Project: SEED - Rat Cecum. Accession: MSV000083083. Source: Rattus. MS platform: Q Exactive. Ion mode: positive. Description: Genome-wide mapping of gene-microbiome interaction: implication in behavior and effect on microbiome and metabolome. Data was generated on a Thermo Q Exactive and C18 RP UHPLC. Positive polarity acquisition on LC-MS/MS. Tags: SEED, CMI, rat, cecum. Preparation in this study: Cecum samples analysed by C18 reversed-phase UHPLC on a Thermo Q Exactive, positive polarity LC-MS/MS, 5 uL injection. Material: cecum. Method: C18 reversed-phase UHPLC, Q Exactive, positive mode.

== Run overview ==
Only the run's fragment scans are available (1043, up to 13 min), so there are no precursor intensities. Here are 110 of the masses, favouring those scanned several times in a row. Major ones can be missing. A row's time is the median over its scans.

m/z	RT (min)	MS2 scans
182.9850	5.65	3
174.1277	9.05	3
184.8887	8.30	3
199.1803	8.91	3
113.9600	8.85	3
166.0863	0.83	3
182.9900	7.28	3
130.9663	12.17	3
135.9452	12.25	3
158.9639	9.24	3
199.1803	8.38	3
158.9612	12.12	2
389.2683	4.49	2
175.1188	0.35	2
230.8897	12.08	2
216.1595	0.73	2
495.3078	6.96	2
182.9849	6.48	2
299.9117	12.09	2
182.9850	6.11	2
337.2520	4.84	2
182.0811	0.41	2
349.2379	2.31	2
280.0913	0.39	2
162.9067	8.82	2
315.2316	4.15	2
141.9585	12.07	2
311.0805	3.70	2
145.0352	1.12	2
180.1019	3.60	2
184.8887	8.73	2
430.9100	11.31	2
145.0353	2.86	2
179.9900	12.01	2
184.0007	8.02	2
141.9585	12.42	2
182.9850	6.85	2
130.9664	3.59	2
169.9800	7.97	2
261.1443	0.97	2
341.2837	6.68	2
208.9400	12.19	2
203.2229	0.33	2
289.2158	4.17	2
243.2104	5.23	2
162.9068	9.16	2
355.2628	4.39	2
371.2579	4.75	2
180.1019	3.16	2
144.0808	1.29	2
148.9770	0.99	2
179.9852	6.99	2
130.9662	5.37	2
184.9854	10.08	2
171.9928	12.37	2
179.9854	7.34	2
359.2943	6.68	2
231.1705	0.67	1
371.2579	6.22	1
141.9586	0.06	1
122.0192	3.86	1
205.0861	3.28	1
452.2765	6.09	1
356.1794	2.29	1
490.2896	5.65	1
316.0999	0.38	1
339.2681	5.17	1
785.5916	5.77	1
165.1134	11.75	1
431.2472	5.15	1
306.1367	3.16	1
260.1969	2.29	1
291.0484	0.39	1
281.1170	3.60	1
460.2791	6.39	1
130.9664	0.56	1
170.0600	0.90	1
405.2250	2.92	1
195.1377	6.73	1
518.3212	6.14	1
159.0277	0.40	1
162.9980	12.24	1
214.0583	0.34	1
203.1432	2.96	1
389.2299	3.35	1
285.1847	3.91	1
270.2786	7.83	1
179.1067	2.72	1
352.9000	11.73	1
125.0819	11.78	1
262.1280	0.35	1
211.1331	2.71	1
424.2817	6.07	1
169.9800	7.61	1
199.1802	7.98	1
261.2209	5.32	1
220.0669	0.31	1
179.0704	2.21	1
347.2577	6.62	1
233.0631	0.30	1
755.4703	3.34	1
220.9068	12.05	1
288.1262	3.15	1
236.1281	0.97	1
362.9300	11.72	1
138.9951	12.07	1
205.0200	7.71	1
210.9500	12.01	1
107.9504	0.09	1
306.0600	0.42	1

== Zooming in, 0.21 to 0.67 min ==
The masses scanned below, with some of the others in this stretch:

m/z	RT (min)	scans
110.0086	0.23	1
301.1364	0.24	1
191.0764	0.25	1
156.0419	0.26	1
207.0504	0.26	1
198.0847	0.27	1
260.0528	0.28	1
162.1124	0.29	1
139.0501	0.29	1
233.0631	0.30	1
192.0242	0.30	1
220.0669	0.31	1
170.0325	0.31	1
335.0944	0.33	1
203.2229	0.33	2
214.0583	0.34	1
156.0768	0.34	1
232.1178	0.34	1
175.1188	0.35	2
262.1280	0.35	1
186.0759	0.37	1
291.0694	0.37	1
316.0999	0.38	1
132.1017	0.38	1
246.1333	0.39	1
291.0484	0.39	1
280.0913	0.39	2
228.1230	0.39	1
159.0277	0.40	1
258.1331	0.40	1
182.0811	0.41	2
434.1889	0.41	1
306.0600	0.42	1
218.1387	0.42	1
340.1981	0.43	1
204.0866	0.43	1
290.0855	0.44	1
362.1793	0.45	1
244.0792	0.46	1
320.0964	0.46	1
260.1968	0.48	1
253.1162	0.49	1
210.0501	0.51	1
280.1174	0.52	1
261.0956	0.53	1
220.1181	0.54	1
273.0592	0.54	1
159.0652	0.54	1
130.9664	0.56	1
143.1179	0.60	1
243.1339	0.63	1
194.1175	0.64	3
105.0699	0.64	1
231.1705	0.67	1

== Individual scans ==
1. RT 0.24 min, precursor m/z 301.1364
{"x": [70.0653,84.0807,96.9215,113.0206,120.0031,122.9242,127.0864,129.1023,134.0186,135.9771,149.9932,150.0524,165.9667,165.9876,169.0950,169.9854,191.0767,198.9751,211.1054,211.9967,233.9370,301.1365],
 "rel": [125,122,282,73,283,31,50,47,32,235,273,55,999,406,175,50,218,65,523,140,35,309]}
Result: Ion formula C11H22N2NaO6+; adduct and structure open. This ion alone may not settle the call.

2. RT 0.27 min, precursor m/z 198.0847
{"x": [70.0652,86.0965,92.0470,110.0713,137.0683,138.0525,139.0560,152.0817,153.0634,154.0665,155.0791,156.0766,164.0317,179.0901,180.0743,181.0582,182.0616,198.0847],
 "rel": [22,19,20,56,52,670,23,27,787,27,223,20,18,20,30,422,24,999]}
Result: Putatively Citrulline (C6H13N3O3, [M+Na]+): C(CCNC(N)=O)C(N)C(=O)O.
Assigned peaks: 198.0847 = C6H13N3NaO3+ precursor; 181.0582 = C6H10N2NaO3+; 180.0743 = C6H11N3NaO2+; 155.0791 = C5H12N2NaO2+; 153.0634 = C5H10N2NaO2+; 138.0525 = C5H9NNaO2+; 137.0683 = C5H10N2NaO+; 92.0470 = C4H7NNa+

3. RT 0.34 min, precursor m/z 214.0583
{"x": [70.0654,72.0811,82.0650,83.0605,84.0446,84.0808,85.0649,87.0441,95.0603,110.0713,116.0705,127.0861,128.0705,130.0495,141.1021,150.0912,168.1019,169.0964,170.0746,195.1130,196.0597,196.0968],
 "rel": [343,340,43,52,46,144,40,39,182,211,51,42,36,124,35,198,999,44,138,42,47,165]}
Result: Comes out with scan 2, and together they fit one molecule, C6H13N3O3, as [M+Na]+ there and [M+K]+ here. So this ion is probably C6H13KN3O3+.

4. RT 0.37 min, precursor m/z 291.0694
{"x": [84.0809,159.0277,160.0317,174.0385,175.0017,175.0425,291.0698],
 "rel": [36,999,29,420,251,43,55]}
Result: Likely Inosine, O=c1nc[nH]c2c1ncn2C1OC(CO)C(O)C1O (C10H12N4O5, [M+Na]+).
Ranked candidates for C10H12N4O5 [M+Na]+: Inosine, O=c1nc[nH]c2c1ncn2C1OC(CO)C(O)C1O, p=81%; not listed, p=19%
Assigned peaks: 291.0698 = C10H12N4NaO5+ precursor; 174.0385 = C4H6N4O4+•; 159.0277 = C5H4N4NaO+

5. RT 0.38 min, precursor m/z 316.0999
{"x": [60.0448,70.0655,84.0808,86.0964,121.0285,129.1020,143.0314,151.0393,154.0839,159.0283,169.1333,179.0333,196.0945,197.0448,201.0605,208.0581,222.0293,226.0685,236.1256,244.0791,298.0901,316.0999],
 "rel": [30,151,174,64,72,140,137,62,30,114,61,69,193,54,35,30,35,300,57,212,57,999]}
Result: [M+Na]+ of C11H19NO8; best candidate, uncertain: N-Acetylmuramic Acid, CC(=O)NC1C(O)OC(CO)C(O)C1OC(C)C(=O)O. Likely class: Organooxygen compounds.
Ranked candidates for C11H19NO8 [M+Na]+: N-Acetylmuramic Acid, CC(=O)NC1C(O)OC(CO)C(O)C1OC(C)C(=O)O, p=73%; not listed, p=27%
Assigned peaks: 316.0999 = C11H19NNaO8+ precursor; 298.0901 = C11H17NNaO7+; 244.0791 = C8H15NNaO6+; 226.0685 = C8H13NNaO5+; 208.0581 = C8H11NNaO4+; 201.0605 = C5H13O8+; 197.0448 = C9H9O5+; 196.0945 = C8H15NNaO3+; 179.0333 = C9H7O4+; 159.0283 = C6H7O5+; 154.0839 = C6H13NNaO2+; 151.0393 = C8H7O3+; 143.0314 = C4H8NaO4+; 121.0285 = C7H5O2+; 86.0964 = C5H12N+; 84.0808 = C5H10N+; 70.0655 = C4H8N+; 60.0448 = C2H6NO+

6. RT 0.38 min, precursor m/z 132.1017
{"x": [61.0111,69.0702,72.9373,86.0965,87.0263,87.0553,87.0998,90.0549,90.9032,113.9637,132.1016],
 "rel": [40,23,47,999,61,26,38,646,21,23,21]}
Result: [M+H]+ of C6H13NO2; a weak lead is Leucine, CC(C)CC(N)C(=O)O or something close to it. Likely class: Carboxylic acids and derivatives.
Assigned peaks: 132.1016 = C6H14NO2+ precursor; 90.0549 = C3H8NO2+; 86.0965 = C5H12N+

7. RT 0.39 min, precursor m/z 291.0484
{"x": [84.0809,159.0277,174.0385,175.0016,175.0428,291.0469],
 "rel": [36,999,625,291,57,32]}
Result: Formula candidates: C8H12N4O6P+ 0.26.

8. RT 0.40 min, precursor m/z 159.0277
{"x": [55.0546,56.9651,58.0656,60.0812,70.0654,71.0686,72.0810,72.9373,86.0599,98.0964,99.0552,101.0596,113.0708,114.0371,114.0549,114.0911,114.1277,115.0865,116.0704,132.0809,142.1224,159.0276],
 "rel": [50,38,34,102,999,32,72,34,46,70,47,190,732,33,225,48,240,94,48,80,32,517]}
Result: Ion formula C5H4N4NaO+; adduct and structure open. Possibly formed in the source. Some main peaks are unassigned, so the spectrum may be mixed.

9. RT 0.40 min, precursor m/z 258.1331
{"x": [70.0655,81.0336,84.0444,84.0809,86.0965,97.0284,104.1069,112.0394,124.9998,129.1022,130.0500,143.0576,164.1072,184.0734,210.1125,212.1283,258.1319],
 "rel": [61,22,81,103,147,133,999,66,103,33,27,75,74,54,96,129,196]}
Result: Ion formula C12H20NO5+; adduct and structure open. A better scan would help confirm this.
Assigned peaks: 258.1319 = C12H20NO5+ precursor; 212.1283 = C11H18NO3+; 210.1125 = C11H16NO3+; 164.1072 = C10H14NO+; 112.0394 = C5H6NO2+; 104.1069 = C5H14NO+; 97.0284 = C5H5O2+; 86.0965 = C5H12N+; 84.0809 = C5H10N+; 84.0444 = C4H6NO+; 70.0655 = C4H8N+

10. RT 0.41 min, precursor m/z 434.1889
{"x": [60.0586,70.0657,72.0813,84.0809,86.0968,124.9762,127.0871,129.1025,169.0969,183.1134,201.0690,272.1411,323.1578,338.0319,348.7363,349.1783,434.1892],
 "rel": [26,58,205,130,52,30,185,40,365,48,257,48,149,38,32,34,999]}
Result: Tentative composition C17H32N5O4S2+.
Assigned peaks: 434.1892 = C17H32N5O4S2+ precursor; 323.1578 = C12H27N4O2S2+; 183.1134 = C9H15N2O2+; 169.0969 = C8H13N2O2+; 129.1025 = C6H13N2O+; 127.0871 = C6H11N2O+; 86.0968 = C5H12N+; 84.0809 = C5H10N+; 72.0813 = C4H10N+; 70.0657 = C4H8N+

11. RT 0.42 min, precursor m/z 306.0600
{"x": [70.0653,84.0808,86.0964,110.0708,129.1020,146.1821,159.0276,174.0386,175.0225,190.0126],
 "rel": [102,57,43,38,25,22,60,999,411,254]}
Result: Fragments with one fitting formula: 84.0808 C5H10N+, 70.0653 C4H8N+.

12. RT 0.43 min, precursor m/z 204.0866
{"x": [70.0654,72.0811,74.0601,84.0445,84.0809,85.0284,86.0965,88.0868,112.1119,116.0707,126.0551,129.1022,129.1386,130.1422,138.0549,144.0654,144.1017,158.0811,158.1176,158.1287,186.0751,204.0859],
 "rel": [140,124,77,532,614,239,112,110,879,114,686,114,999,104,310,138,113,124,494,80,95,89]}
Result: Ion formula C8H14NO5+; adduct and structure open.
Assigned peaks: 204.0859 = C8H14NO5+ precursor; 186.0751 = C8H12NO4+; 158.0811 = C7H12NO3+; 144.0654 = C6H10NO3+; 138.0549 = C7H8NO2+; 126.0551 = C6H8NO2+; 116.0707 = C5H10NO2+; 86.0965 = C5H12N+; 85.0284 = C4H5O2+; 84.0809 = C5H10N+; 84.0445 = C4H6NO+; 74.0601 = C3H8NO+; 72.0811 = C4H10N+; 70.0654 = C4H8N+

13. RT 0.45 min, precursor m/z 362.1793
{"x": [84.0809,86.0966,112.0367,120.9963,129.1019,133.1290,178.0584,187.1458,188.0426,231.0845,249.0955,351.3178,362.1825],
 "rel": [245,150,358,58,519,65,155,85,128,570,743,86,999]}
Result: Fragments with one fitting formula: 129.1019 C6H13N2O+, 86.0966 C5H12N+, 84.0809 C5H10N+.

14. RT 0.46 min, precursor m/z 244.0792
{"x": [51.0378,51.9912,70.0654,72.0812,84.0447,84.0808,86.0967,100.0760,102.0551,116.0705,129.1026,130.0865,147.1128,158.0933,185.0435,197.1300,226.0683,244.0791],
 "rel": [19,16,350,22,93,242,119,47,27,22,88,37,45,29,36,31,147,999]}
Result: Likely formula C8H15NO6 ([M+Na]+, ion C8H15NNaO6+). A better scan would help confirm this.
Ranked candidates for C8H15NO6 [M+Na]+: N-Acetyl-D-Mannosamine, CC(=O)NC(C=O)C(O)C(O)C(O)CO, p=11%; N-acetylglucosamine, CC(=O)NC1C(O)OC(CO)C(O)C1O, p=4%; not listed, p=85%
Assigned peaks: 244.0791 = C8H15NNaO6+ precursor; 226.0683 = C8H13NNaO5+; 185.0435 = C8H9O5+; 130.0865 = C6H12NO2+; 116.0705 = C5H10NO2+; 102.0551 = C4H8NO2+; 100.0760 = C5H10NO+; 86.0967 = C5H12N+; 84.0808 = C5H10N+; 84.0447 = C4H6NO+; 72.0812 = C4H10N+; 70.0654 = C4H8N+

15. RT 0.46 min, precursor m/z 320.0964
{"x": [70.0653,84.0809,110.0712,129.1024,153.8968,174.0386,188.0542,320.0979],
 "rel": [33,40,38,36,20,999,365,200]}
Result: [M+Na]+ of C11H15N5O5; a weak lead is 2-O-Methylguanosine, COC1C(O)C(CO)OC1n1cnc2c(=O)[nH]c(N)nc21 or something close to it.
Ranked candidates for C11H15N5O5 [M+Na]+: 2-O-Methylguanosine, COC1C(O)C(CO)OC1n1cnc2c(=O)[nH]c(N)nc21, p=24%; CC1(O)C(O)C(CO)OC1n1cnc2c(=O)[nH]c(N)nc21, p=11%; 3'-O-Methylguanosine, COC1C(CO)OC(n2cnc3c(=O)nc(N)[nH]c32)C1O, p=8%; not listed, p=57%
Assigned peaks: 320.0979 = C11H15N5NaO5+ precursor; 188.0542 = C6H7N5NaO+; 174.0386 = C5H5N5NaO+

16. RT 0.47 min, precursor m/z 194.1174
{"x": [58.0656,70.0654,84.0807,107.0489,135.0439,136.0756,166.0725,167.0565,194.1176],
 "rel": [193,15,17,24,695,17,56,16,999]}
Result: [M]+ of C11H16NO2; best candidate, uncertain: (4-carboxyphenyl)methyl-trimethylazanium, C[N+](C)(C)Cc1ccc(C(=O)O)cc1.
Ranked candidates for C11H16NO2 [M]+: (4-carboxyphenyl)methyl-trimethylazanium, C[N+](C)(C)Cc1ccc(C(=O)O)cc1, p=57%; (3-carboxyphenyl)methyl-trimethylazanium, C[N+](C)(C)Cc1cccc(C(=O)O)c1, p=6%; not listed, p=37%
Assigned peaks: 194.1176 = C11H16NO2+ precursor; 135.0439 = C8H7O2+; 58.0656 = C3H8N+

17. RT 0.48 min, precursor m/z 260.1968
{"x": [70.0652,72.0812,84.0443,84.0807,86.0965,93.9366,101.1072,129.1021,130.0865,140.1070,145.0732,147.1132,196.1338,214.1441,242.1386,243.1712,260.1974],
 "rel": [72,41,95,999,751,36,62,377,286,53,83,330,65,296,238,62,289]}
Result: [M+H]+ of C12H25N3O3; a weak lead is H-Lys-Leu-OH, CC(C)CC(NC(=O)C(N)CCCCN)C(=O)O or something close to it.
Assigned peaks: 260.1974 = C12H26N3O3+ precursor; 243.1712 = C12H23N2O3+; 214.1441 = C11H20NO3+; 196.1338 = C11H18NO2+; 147.1132 = C6H15N2O2+; 140.1070 = C8H14NO+; 130.0865 = C6H12NO2+; 129.1021 = C6H13N2O+; 101.1072 = C5H13N2+; 86.0965 = C5H12N+; 84.0807 = C5H10N+; 84.0443 = C4H6NO+; 72.0812 = C4H10N+; 70.0652 = C4H8N+

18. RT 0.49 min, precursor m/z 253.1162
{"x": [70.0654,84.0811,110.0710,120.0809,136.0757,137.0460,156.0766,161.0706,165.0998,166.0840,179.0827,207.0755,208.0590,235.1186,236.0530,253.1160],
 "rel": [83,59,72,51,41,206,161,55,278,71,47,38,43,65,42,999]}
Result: [M+Na]+ of C10H18N2O4; best candidate, uncertain: N,N'-Diacetyl-lysine, CC(=O)NCCCCC(NC(C)=O)C(=O)O.
Ranked candidates for C10H18N2O4 [M+Na]+: N,N'-Diacetyl-lysine, CC(=O)NCCCCC(NC(C)=O)C(=O)O, p=67%; not listed, p=33%
Assigned peaks: 253.1160 = C10H18N2NaO4+ precursor; 166.0840 = C7H13NNaO2+; 165.0998 = C7H14N2NaO+; 161.0706 = C9H9N2O+; 136.0757 = C8H10NO+; 120.0809 = C8H10N+; 84.0811 = C5H10N+; 70.0654 = C4H8N+

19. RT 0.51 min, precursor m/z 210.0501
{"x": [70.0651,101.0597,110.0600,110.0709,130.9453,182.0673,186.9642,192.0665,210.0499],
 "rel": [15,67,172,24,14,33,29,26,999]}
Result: Fragments with one fitting formula: 110.0709 C5H8N3+, 110.0600 C6H8NO+.

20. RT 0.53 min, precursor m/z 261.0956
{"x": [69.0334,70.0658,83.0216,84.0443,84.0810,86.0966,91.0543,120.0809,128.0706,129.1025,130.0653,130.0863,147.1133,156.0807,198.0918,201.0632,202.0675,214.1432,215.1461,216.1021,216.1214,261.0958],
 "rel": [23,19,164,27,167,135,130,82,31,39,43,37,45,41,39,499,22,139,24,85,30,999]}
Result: Tentative composition C14H14NO4+. What was isolated is the M+1 isotope of that ion.

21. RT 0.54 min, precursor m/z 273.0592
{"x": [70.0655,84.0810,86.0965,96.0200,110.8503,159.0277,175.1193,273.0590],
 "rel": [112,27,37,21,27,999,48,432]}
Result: Likely formula C10H10N4O4 ([M+Na]+, ion C10H10N4NaO4+).
Ranked candidates for C10H10N4O4 [M+Na]+: O=c1[nH]cnc2c1ncn2C1OC(CO)C2OC21, p=9%; O=c1[nH]cnc2c1ncn2C1OC(CO)=CC1O, p=3%; not listed, p=88%
Assigned peaks: 273.0590 = C10H10N4NaO4+ precursor; 159.0277 = C5H4N4NaO+; 70.0655 = C4H8N+

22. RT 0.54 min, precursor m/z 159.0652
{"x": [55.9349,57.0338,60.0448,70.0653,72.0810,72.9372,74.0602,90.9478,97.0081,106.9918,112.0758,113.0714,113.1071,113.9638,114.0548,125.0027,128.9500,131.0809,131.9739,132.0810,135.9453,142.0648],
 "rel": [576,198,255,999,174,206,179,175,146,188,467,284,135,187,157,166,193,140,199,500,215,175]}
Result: Fragments with one fitting formula: 114.0548 C5H8NO2+, 113.0714 C5H9N2O+, 57.0338 C3H5O+.

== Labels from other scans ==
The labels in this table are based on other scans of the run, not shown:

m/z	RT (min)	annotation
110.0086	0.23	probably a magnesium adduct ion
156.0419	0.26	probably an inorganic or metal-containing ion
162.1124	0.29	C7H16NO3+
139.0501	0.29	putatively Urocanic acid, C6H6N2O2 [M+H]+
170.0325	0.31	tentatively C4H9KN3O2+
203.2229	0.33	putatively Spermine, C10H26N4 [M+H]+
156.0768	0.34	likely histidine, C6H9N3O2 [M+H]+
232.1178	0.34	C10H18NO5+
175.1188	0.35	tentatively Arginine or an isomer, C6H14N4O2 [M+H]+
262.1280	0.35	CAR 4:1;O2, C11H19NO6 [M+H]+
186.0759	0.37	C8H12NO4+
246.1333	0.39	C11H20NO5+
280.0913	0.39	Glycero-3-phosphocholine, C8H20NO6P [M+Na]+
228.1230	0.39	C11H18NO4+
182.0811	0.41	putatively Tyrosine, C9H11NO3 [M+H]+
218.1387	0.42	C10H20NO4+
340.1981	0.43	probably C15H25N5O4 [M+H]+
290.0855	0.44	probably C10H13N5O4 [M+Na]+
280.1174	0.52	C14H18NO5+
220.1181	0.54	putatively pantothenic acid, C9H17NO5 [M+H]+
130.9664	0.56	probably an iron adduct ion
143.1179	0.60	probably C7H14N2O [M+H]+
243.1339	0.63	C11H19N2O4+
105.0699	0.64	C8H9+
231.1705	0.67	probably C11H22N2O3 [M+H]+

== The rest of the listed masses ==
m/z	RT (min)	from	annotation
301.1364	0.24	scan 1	probably C11H22N2NaO6+
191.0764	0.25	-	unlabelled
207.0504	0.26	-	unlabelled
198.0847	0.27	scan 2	putatively Citrulline, C6H13N3O3 [M+Na]+
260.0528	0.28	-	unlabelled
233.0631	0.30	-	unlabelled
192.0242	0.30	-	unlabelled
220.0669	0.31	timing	probably [M+2Na-H]+ of the molecule that gives 198.0847 (putatively Citrulline)
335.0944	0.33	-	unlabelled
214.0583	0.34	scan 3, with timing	probably [M+K]+ of the molecule that gives 198.0847 (putatively Citrulline)
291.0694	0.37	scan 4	likely Inosine, C10H12N4O5 [M+Na]+
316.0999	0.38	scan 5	tentatively N-Acetylmuramic Acid, C11H19NO8 [M+Na]+
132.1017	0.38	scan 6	tentatively Leucine or an isomer, C6H13NO2 [M+H]+
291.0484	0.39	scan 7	unlabelled
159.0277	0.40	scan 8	probably C5H4N4NaO+ (the spectrum may be mixed)
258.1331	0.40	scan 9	probably C12H20NO5+
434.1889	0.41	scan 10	tentatively C17H32N5O4S2+
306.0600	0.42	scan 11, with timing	probably [M+K]+ of the molecule that gives 290.0855 (C10H13N5O4)
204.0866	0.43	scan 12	C8H14NO5+
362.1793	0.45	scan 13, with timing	probably [M+Na]+ of the molecule that gives 340.1981 (C15H25N5O4)
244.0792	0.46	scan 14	probably C8H15NO6 [M+Na]+
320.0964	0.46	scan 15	tentatively 2-O-Methylguanosine or an isomer, C11H15N5O5 [M+Na]+
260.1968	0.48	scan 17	tentatively H-Lys-Leu-OH or an isomer, C12H25N3O3 [M+H]+
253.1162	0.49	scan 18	tentatively N,N'-Diacetyl-lysine, C10H18N2O4 [M+Na]+
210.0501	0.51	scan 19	unlabelled
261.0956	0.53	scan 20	perhaps an isotope peak of C14H14NO4+
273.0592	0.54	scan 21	probably C10H10N4O4 [M+Na]+
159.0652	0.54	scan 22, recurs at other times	unlabelled (perhaps background, or a peak's tail)
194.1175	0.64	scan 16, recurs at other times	tentatively (4-carboxyphenyl)methyl-trimethylazanium, C11H16NO2 [M]+, usually a lab contaminant (perhaps background, or a peak's tail)

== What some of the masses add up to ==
- At 0.27 min, 3 masses probably come from one molecule, putatively Citrulline (C6H13N3O3): 198.0847 [M+Na]+, 214.0583 [M+K]+ and 220.0669 [M+2Na-H]+.
- At 0.43 min, 2 masses probably come from one molecule, C15H25N5O4: 340.1981 [M+H]+ and 362.1793 [M+Na]+.
- At 0.44 min, 2 masses probably come from one molecule, C10H13N5O4: 290.0855 [M+Na]+ and 306.0600 [M+K]+.